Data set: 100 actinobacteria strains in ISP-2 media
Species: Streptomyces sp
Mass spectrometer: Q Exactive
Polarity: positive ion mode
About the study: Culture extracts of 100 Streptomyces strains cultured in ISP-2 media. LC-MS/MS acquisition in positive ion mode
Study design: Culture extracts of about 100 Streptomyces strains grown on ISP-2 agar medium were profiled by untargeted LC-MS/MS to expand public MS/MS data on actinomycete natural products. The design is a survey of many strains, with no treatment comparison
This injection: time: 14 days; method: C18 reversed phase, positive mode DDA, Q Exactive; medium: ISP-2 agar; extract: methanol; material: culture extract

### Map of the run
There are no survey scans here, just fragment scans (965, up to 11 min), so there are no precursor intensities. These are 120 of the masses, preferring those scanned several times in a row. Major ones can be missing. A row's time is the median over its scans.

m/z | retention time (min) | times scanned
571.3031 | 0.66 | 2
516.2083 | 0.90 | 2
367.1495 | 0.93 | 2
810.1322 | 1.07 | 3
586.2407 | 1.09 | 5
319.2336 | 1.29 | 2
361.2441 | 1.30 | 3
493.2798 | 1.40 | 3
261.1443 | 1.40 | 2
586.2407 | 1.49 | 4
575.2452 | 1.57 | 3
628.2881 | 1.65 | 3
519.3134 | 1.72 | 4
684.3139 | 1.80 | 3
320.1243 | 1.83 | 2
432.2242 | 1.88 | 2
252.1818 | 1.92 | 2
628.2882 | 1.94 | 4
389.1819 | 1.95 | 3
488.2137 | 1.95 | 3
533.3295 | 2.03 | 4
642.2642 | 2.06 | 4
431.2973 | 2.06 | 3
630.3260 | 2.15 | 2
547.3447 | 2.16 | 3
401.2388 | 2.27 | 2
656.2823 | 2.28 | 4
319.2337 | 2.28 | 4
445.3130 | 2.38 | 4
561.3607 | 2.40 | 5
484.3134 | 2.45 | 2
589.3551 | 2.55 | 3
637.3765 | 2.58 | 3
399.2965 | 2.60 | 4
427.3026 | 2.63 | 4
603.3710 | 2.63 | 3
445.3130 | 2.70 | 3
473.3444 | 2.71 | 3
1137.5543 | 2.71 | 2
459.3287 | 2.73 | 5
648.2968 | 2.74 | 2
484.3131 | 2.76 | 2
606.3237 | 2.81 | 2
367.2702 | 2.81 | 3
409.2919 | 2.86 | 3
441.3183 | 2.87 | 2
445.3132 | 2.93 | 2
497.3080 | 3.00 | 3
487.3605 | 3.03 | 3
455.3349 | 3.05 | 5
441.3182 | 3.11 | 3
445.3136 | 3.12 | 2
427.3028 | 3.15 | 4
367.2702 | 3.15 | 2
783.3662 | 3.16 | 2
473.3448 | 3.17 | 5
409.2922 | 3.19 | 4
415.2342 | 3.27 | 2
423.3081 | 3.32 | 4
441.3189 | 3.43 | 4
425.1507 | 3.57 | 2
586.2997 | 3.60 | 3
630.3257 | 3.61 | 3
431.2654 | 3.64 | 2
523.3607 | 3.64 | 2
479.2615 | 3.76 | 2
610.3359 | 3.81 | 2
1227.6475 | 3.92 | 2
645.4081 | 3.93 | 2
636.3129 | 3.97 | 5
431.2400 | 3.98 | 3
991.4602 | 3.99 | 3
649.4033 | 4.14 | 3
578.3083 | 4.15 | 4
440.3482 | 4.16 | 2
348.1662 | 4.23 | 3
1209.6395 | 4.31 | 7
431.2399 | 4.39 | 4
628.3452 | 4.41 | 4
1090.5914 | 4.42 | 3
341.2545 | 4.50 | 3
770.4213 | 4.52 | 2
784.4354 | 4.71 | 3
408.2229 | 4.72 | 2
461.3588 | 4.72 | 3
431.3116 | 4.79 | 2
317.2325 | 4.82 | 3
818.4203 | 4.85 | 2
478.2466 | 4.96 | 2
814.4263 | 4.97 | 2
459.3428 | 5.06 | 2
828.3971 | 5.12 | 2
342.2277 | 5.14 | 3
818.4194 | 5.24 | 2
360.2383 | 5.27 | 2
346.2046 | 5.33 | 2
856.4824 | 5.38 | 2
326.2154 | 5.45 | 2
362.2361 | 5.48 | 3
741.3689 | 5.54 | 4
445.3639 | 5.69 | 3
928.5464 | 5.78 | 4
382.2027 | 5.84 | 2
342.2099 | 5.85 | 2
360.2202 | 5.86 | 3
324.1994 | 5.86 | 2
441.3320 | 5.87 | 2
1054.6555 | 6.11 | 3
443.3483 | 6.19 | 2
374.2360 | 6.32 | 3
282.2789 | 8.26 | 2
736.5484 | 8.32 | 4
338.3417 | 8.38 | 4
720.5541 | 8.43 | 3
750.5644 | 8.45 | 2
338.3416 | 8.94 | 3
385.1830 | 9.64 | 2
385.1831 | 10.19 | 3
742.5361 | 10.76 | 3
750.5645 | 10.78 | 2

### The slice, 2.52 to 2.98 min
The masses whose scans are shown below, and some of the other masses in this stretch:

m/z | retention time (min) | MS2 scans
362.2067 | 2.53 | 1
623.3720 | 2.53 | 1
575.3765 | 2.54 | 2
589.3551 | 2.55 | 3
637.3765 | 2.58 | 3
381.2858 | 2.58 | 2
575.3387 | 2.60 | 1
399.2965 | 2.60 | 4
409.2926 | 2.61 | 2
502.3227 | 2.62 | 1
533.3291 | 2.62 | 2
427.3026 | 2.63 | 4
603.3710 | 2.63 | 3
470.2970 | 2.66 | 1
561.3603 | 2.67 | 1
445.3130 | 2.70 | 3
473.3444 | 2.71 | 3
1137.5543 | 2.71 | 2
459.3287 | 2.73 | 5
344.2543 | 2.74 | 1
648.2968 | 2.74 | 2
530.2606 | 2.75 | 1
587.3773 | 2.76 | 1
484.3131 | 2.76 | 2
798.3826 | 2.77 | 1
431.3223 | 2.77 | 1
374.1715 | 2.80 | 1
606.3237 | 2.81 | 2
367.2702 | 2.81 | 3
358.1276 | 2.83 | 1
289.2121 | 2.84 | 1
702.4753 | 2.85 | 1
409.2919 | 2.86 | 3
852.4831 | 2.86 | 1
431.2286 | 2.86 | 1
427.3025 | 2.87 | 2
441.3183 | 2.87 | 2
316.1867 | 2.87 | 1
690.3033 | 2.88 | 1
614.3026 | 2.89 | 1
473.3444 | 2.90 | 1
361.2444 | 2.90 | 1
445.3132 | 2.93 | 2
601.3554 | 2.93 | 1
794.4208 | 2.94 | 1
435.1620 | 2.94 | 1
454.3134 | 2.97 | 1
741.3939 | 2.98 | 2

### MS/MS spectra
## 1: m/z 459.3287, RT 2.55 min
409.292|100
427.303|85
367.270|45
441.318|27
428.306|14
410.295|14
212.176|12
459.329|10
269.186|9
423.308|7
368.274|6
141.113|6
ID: Precursor loses H2O to 441.318, CH4O to 427.303. By mass alone: 141.113 C6H13N4+. Ranked ion formulas (unconfirmed): C21H43N6O5+ 0.48. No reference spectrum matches.

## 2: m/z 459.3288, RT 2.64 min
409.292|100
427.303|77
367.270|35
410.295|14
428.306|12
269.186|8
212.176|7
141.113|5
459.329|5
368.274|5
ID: Precursor loses CH4O to 427.303. By mass alone: 141.113 C6H13N4+. Ranked ion formulas (unconfirmed): C21H43N6O5+ 0.36. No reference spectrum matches.

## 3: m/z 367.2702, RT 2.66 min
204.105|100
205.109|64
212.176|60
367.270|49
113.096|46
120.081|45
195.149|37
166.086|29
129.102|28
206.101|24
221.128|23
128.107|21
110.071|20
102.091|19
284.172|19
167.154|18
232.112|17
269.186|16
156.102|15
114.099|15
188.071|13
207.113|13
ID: Composition C19H35N4O3+; not identified further. Possibly formed in the source.
Peak assignments:
  367.270 C19H35N4O3+ (precursor)
  269.186 C14H25N2O3+
  221.128 C12H17N2O2+
  212.176 C11H22N3O+
  205.109 C12H15NO2+•
  195.149 C11H19N2O+
  188.071 C11H10NO2+
  167.154 C10H19N2+
  166.086 C9H12NO2+
  156.102 C8H14NO2+
  129.102 C6H13N2O+
  128.107 C7H14NO+
  120.081 C8H10N+
  113.096 C7H13O+
  110.071 C5H8N3+
  102.091 C5H12NO+

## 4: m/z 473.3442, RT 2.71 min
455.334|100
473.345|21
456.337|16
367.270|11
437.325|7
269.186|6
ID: Precursor loses H2O to 455.334. No confident formula. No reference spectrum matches.

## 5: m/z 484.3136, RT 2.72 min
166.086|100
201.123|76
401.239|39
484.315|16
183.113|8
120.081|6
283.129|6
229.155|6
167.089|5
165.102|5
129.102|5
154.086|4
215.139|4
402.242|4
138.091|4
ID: Likely formula C23H41N5O6 ([M+H]+, ion C23H42N5O6+).
Peak assignments:
  484.315 C23H42N5O6+ (precursor)
  401.239 C18H33N4O6+
  283.129 C13H19N2O5+
  229.155 C11H21N2O3+
  215.139 C10H19N2O3+
  201.123 C9H17N2O3+
  183.113 C9H15N2O2+
  166.086 C9H12NO2+
  165.102 C9H13N2O+
  154.086 C8H12NO2+
  138.091 C8H12NO+
  129.102 C6H13N2O+
  120.081 C8H10N+

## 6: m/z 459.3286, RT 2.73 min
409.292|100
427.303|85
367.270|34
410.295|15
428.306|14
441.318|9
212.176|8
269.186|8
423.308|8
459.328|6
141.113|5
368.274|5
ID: Precursor loses CH4O to 427.303. By mass alone: 141.113 C6H13N4+. Ranked ion formulas (unconfirmed): C21H43N6O5+ 0.37. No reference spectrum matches.

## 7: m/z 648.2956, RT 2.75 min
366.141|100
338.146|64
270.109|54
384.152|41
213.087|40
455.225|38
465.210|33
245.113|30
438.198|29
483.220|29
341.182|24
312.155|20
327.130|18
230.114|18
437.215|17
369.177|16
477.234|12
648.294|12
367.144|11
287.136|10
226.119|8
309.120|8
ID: Likely formula C29H41N7O10 ([M+H]+, ion C29H42N7O10+).
Peak assignments:
  648.294 C29H42N7O10+ (precursor)
  477.234 C23H33N4O7+
  438.198 C19H28N5O7+
  384.152 C15H22N5O7+
  312.155 C14H22N3O5+
  287.136 C11H19N4O5+
  230.114 C9H16N3O4+
  226.119 C10H16N3O3+
  213.087 C9H13N2O4+

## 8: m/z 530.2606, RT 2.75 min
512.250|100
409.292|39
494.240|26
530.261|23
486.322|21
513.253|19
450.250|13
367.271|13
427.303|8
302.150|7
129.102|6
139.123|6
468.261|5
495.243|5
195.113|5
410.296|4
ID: Ion formula probably C26H36N5O7+. This ion alone may not settle the call.
Peak assignments:
  530.261 C26H36N5O7+ (precursor)
  512.250 C26H34N5O6+
  494.240 C26H32N5O5+
  468.261 C25H34N5O4+
  302.150 C16H20N3O3+
  195.113 C10H15N2O2+
  139.123 C8H15N2+
  129.102 C6H13N2O+

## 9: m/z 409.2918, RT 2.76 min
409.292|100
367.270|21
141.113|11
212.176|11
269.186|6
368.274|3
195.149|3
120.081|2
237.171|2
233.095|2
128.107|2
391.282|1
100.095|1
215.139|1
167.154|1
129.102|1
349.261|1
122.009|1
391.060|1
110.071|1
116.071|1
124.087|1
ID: Composition C20H37N6O3+; not identified further. Class: Carboxylic acids and derivatives.
Structure candidates for C20H38N6O4 [M+H-H2O]+, most likely first:
  leupeptin, CC(=O)NC(CC(C)C)C(=O)NC(CC(C)C)C(=O)NC(C=O)CCCNC(=N)N, p=29%
  other, p=71%
Peak assignments:
  409.292 C20H37N6O3+ (precursor)
  391.282 C20H35N6O2+
  367.270 C19H35N4O3+
  349.261 C19H33N4O2+
  269.186 C14H25N2O3+
  237.171 C12H21N4O+
  215.139 C10H19N2O3+
  212.176 C11H22N3O+
  195.149 C11H19N2O+
  167.154 C10H19N2+
  141.113 C6H13N4+
  129.102 C6H13N2O+
  128.107 C7H14NO+
  124.087 C6H10N3+
  120.081 C8H10N+
  116.071 C5H10NO2+
  110.071 C5H8N3+

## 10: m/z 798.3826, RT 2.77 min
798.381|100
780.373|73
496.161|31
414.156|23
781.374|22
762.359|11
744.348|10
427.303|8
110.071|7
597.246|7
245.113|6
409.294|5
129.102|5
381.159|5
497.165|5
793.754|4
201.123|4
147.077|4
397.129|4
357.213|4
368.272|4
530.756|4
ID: Precursor loses H2O to 780.373, 2 H2O to 762.359. By mass alone: 147.077 C5H11N2O3+, 129.102 C6H13N2O+. No confident formula. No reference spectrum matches.

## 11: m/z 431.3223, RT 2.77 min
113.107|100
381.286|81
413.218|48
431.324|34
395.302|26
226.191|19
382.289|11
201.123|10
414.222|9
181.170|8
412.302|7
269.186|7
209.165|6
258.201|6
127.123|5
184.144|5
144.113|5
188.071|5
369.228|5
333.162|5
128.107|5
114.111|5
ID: Precursor loses 2 H2O to 395.302. By mass alone: 144.113 C6H14N3O+, 127.123 C7H15N2+, 113.107 C6H13N2+. No confident formula. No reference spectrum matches.

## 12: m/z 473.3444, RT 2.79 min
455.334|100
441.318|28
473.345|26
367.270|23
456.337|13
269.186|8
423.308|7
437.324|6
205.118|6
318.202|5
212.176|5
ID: Precursor loses H2O to 455.334, CH4O to 441.318. No confident formula. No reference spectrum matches.

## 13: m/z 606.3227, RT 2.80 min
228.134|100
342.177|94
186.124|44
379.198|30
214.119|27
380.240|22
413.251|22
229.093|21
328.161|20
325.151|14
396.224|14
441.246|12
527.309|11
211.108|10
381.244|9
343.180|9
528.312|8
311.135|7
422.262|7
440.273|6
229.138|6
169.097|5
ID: Likely formula C28H43N7O8 ([M+H]+, ion C28H44N7O8+).
Peak assignments:
  440.273 C17H38N5O8+
  413.251 C18H33N6O5+
  396.224 C18H30N5O5+
  379.198 C18H27N4O5+
  342.177 C14H24N5O5+
  328.161 C13H22N5O5+
  325.151 C14H21N4O5+
  311.135 C13H19N4O5+
  229.093 C8H13N4O4+
  228.134 C10H18N3O3+
  214.119 C9H16N3O3+
  211.108 C10H15N2O3+
  186.124 C8H16N3O2+
  169.097 C8H13N2O2+

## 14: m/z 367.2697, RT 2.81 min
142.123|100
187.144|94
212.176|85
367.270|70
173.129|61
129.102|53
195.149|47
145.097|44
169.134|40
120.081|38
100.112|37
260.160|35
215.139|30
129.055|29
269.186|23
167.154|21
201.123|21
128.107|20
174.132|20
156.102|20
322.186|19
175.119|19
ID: Composition C19H35N4O3+; not identified further. Possibly formed in the source.
Peak assignments:
  367.270 C19H35N4O3+ (precursor)
  269.186 C14H25N2O3+
  215.139 C10H19N2O3+
  212.176 C11H22N3O+
  201.123 C9H17N2O3+
  195.149 C11H19N2O+
  187.144 C9H19N2O2+
  175.119 C6H15N4O2+
  173.129 C8H17N2O2+
  169.134 C9H17N2O+
  167.154 C10H19N2+
  156.102 C8H14NO2+
  145.097 C6H13N2O2+
  142.123 C8H16NO+
  129.102 C6H13N2O+
  129.055 C6H9O3+
  128.107 C7H14NO+
  120.081 C8H10N+
  100.112 C6H14N+

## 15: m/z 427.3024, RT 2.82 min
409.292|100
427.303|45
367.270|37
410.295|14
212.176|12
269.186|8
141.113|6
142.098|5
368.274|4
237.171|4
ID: C20H38N6O4, [M+H]+: leupeptin or an isomer (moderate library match). CC(=O)NC(CC(C)C)C(=O)NC(CC(C)C)C(=O)NC(C=O)CCCN=C(N)N.
Peak assignments:
  427.303 C20H39N6O4+ (precursor)
  409.292 C20H37N6O3+
  367.270 C19H35N4O3+
  269.186 C14H25N2O3+
  237.171 C12H21N4O+
  212.176 C11H22N3O+
  142.098 C6H12N3O+
  141.113 C6H13N4+

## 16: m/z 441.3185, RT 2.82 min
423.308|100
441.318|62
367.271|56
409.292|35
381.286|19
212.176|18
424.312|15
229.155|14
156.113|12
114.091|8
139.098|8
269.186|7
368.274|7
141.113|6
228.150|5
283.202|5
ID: Precursor loses H2O to 423.308, CH4O to 409.292. By mass alone: 114.091 C6H12NO+. No confident formula. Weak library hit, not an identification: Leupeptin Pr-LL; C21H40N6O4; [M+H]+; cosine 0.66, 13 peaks.

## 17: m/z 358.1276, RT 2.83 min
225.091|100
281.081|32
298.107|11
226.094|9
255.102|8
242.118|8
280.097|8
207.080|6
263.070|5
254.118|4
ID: Likely metal adduct ion.

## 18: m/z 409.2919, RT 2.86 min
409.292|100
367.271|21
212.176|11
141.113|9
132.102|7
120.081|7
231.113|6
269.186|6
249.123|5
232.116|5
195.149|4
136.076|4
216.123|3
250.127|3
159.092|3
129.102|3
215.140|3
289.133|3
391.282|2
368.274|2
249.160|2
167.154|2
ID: Appears at about the same time as scan 15, and together they fit one molecule, C20H38N6O4, as [M+H]+ there and [M+H-H2O]+ here. [M+H-H2O]+ of C20H38N6O4; a weak lead is leupeptin, CC(=O)NC(CC(C)C)C(=O)NC(CC(C)C)C(=O)NC(C=O)CCCNC(=N)N or something close to it. Class: Carboxylic acids and derivatives.
Peak assignments:
  409.292 C20H37N6O3+ (precursor)
  391.282 C20H35N6O2+
  367.271 C19H35N4O3+
  269.186 C14H25N2O3+
  249.160 C14H21N2O2+
  249.123 C13H17N2O3+
  216.123 C11H14N5+
  215.140 C10H19N2O3+
  212.176 C11H22N3O+
  195.149 C11H19N2O+
  167.154 C10H19N2+
  159.092 C10H11N2+
  141.113 C6H13N4+
  136.076 C8H10NO+
  132.102 C6H14NO2+
  129.102 C6H13N2O+
  120.081 C8H10N+

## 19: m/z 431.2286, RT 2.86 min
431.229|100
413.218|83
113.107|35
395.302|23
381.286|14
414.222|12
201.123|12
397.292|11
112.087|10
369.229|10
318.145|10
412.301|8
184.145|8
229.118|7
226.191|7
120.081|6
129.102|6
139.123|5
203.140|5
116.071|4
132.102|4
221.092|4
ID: Ion formula probably C22H31N4O5+.
Peak assignments:
  431.229 C22H31N4O5+ (precursor)
  413.218 C22H29N4O4+
  369.229 C21H29N4O2+
  318.145 C16H20N3O4+
  229.118 C10H17N2O4+
  226.191 C12H24N3O+
  221.092 C11H13N2O3+
  203.140 C9H19N2O3+
  201.123 C9H17N2O3+
  184.145 C9H18N3O+
  139.123 C8H15N2+
  132.102 C6H14NO2+
  129.102 C6H13N2O+
  120.081 C8H10N+
  116.071 C5H10NO2+
  113.107 C6H13N2+
  112.087 C5H10N3+

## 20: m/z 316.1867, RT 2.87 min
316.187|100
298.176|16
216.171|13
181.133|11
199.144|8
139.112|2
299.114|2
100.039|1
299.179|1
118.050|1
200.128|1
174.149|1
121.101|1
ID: Likely formula C14H25N3O5 ([M+H]+, ion C14H26N3O5+).
Structure candidates for C14H25N3O5 [M+H]+, most likely first:
  NC(=NCCCCCCCCC(=O)O)NC(=O)CCC(=O)O (in silico), p=17%
  other, p=83%
Peak assignments:
  316.187 C14H26N3O5+ (precursor)
  298.176 C14H24N3O4+
  216.171 C10H22N3O2+
  200.128 C10H18NO3+
  199.144 C10H19N2O2+
  181.133 C10H17N2O+
  174.149 C9H20NO2+
  139.112 C9H15O+
  121.101 C9H13+
  118.050 C4H8NO3+
  100.039 C4H6NO2+

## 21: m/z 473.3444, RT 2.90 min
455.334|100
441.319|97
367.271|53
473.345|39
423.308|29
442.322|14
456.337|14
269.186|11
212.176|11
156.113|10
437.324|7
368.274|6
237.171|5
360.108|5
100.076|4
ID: Precursor loses H2O to 455.334, CH4O to 441.319. No confident formula. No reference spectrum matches.

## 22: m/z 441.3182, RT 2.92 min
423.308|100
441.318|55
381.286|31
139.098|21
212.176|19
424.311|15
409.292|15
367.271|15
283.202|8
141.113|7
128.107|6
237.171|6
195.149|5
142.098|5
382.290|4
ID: Tentative: Leupeptin Pr-LL (C21H40N6O4, [M+H]+), CCC(=O)NC(CC(C)C)C(=O)NC(CC(C)C)C(=O)NC(C=O)CCCN=C(N)N, or a close isomer.
Peak assignments:
  441.318 C21H41N6O4+ (precursor)
  423.308 C21H39N6O3+
  381.286 C20H37N4O3+
  283.202 C15H27N2O3+
  237.171 C12H21N4O+
  212.176 C11H22N3O+
  195.149 C11H19N2O+
  141.113 C6H13N4+

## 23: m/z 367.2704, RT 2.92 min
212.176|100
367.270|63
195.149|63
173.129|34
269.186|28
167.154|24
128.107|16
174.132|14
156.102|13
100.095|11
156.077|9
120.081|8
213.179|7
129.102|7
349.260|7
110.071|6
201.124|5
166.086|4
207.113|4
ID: Composition C19H35N4O3+; not identified further. Possibly formed in the source.
Peak assignments:
  367.270 C19H35N4O3+ (precursor)
  349.260 C19H33N4O2+
  269.186 C14H25N2O3+
  212.176 C11H22N3O+
  207.113 C11H15N2O2+
  201.124 C9H17N2O3+
  195.149 C11H19N2O+
  173.129 C8H17N2O2+
  167.154 C10H19N2+
  166.086 C9H12NO2+
  156.102 C8H14NO2+
  156.077 C6H10N3O2+
  129.102 C6H13N2O+
  128.107 C7H14NO+
  120.081 C8H10N+
  110.071 C5H8N3+

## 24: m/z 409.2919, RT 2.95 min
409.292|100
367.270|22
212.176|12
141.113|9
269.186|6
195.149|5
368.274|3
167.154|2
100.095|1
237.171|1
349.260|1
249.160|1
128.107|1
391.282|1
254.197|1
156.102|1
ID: Elutes with scan 15, and together they fit one molecule, C20H38N6O4, as [M+H]+ there and [M+H-H2O]+ here. So this ion is probably C20H37N6O3+.
Structure candidates for C20H38N6O4 [M+H-H2O]+, most likely first:
  leupeptin, CC(=O)NC(CC(C)C)C(=O)NC(CC(C)C)C(=O)NC(C=O)CCCNC(=N)N, p=29%
  other, p=71%
Peak assignments:
  409.292 C20H37N6O3+ (precursor)
  391.282 C20H35N6O2+
  367.270 C19H35N4O3+
  349.260 C19H33N4O2+
  269.186 C14H25N2O3+
  254.197 C12H24N5O+
  249.160 C14H21N2O2+
  237.171 C12H21N4O+
  212.176 C11H22N3O+
  195.149 C11H19N2O+
  167.154 C10H19N2+
  156.102 C8H14NO2+
  141.113 C6H13N4+
  128.107 C7H14NO+

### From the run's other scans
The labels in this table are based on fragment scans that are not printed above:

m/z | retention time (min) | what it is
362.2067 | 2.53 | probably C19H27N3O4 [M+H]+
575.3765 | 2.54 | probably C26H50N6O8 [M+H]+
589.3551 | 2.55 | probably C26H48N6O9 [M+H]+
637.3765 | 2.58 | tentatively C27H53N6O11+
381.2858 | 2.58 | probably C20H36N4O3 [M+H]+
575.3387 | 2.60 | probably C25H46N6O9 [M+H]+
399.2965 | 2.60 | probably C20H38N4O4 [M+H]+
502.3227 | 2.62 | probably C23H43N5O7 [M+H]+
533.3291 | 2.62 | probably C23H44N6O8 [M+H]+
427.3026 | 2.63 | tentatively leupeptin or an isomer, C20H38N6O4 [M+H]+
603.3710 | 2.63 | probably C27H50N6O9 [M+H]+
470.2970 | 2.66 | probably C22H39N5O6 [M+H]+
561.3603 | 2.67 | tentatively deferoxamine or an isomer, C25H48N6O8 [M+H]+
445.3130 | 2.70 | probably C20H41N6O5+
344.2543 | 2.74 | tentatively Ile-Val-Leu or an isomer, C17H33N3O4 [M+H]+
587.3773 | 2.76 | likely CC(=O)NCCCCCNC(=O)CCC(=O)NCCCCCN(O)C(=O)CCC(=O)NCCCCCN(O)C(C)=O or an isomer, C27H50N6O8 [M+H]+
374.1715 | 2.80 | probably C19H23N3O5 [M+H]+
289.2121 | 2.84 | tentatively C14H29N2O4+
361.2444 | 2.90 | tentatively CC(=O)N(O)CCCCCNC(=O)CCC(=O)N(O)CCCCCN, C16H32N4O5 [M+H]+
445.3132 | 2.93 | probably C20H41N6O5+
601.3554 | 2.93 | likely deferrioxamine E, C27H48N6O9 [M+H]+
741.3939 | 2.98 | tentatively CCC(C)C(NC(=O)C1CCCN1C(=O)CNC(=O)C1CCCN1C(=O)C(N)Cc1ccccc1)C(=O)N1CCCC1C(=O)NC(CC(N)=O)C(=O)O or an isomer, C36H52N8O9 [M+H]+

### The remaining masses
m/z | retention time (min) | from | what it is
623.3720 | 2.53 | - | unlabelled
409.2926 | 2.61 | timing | probably [M+H-H2O]+ of the molecule that gives 427.3026 (tentatively leupeptin or an isomer)
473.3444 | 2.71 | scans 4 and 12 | unlabelled
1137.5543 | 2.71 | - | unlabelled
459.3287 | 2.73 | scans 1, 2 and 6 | unlabelled
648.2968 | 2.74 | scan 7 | probably C29H41N7O10 [M+H]+
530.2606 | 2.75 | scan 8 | tentatively C26H36N5O7+
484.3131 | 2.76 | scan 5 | probably C23H41N5O6 [M+H]+
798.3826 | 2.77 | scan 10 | unlabelled
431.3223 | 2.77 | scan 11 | unlabelled
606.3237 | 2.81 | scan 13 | probably C28H43N7O8 [M+H]+
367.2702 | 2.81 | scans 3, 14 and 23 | probably C19H35N4O3+
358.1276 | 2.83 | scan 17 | probably a metal adduct ion
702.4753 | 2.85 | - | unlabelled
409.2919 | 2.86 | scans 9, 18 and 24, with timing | probably [M+H-H2O]+ of the molecule that gives 427.3025 (tentatively leupeptin or an isomer)
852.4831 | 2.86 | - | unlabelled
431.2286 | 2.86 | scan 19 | tentatively C22H31N4O5+
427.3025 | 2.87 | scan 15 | tentatively leupeptin or an isomer, C20H38N6O4 [M+H]+
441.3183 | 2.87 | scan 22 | tentatively Leupeptin Pr-LL or an isomer, C21H40N6O4 [M+H]+, usually a lab contaminant
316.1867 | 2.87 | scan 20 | probably C14H25N3O5 [M+H]+
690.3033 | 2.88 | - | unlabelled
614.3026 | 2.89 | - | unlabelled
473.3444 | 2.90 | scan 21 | unlabelled
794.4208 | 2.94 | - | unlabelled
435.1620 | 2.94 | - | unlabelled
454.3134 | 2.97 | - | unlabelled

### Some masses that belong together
- At 2.63 min, 2 masses probably come from one molecule, tentatively leupeptin or an isomer (C20H38N6O4): 427.3026 [M+H]+ and 409.2926 [M+H-H2O]+.
- At 2.87 min, 2 masses probably come from one molecule, tentatively leupeptin or an isomer (C20H38N6O4): 427.3025 [M+H]+ and 409.2919 [M+H-H2O]+.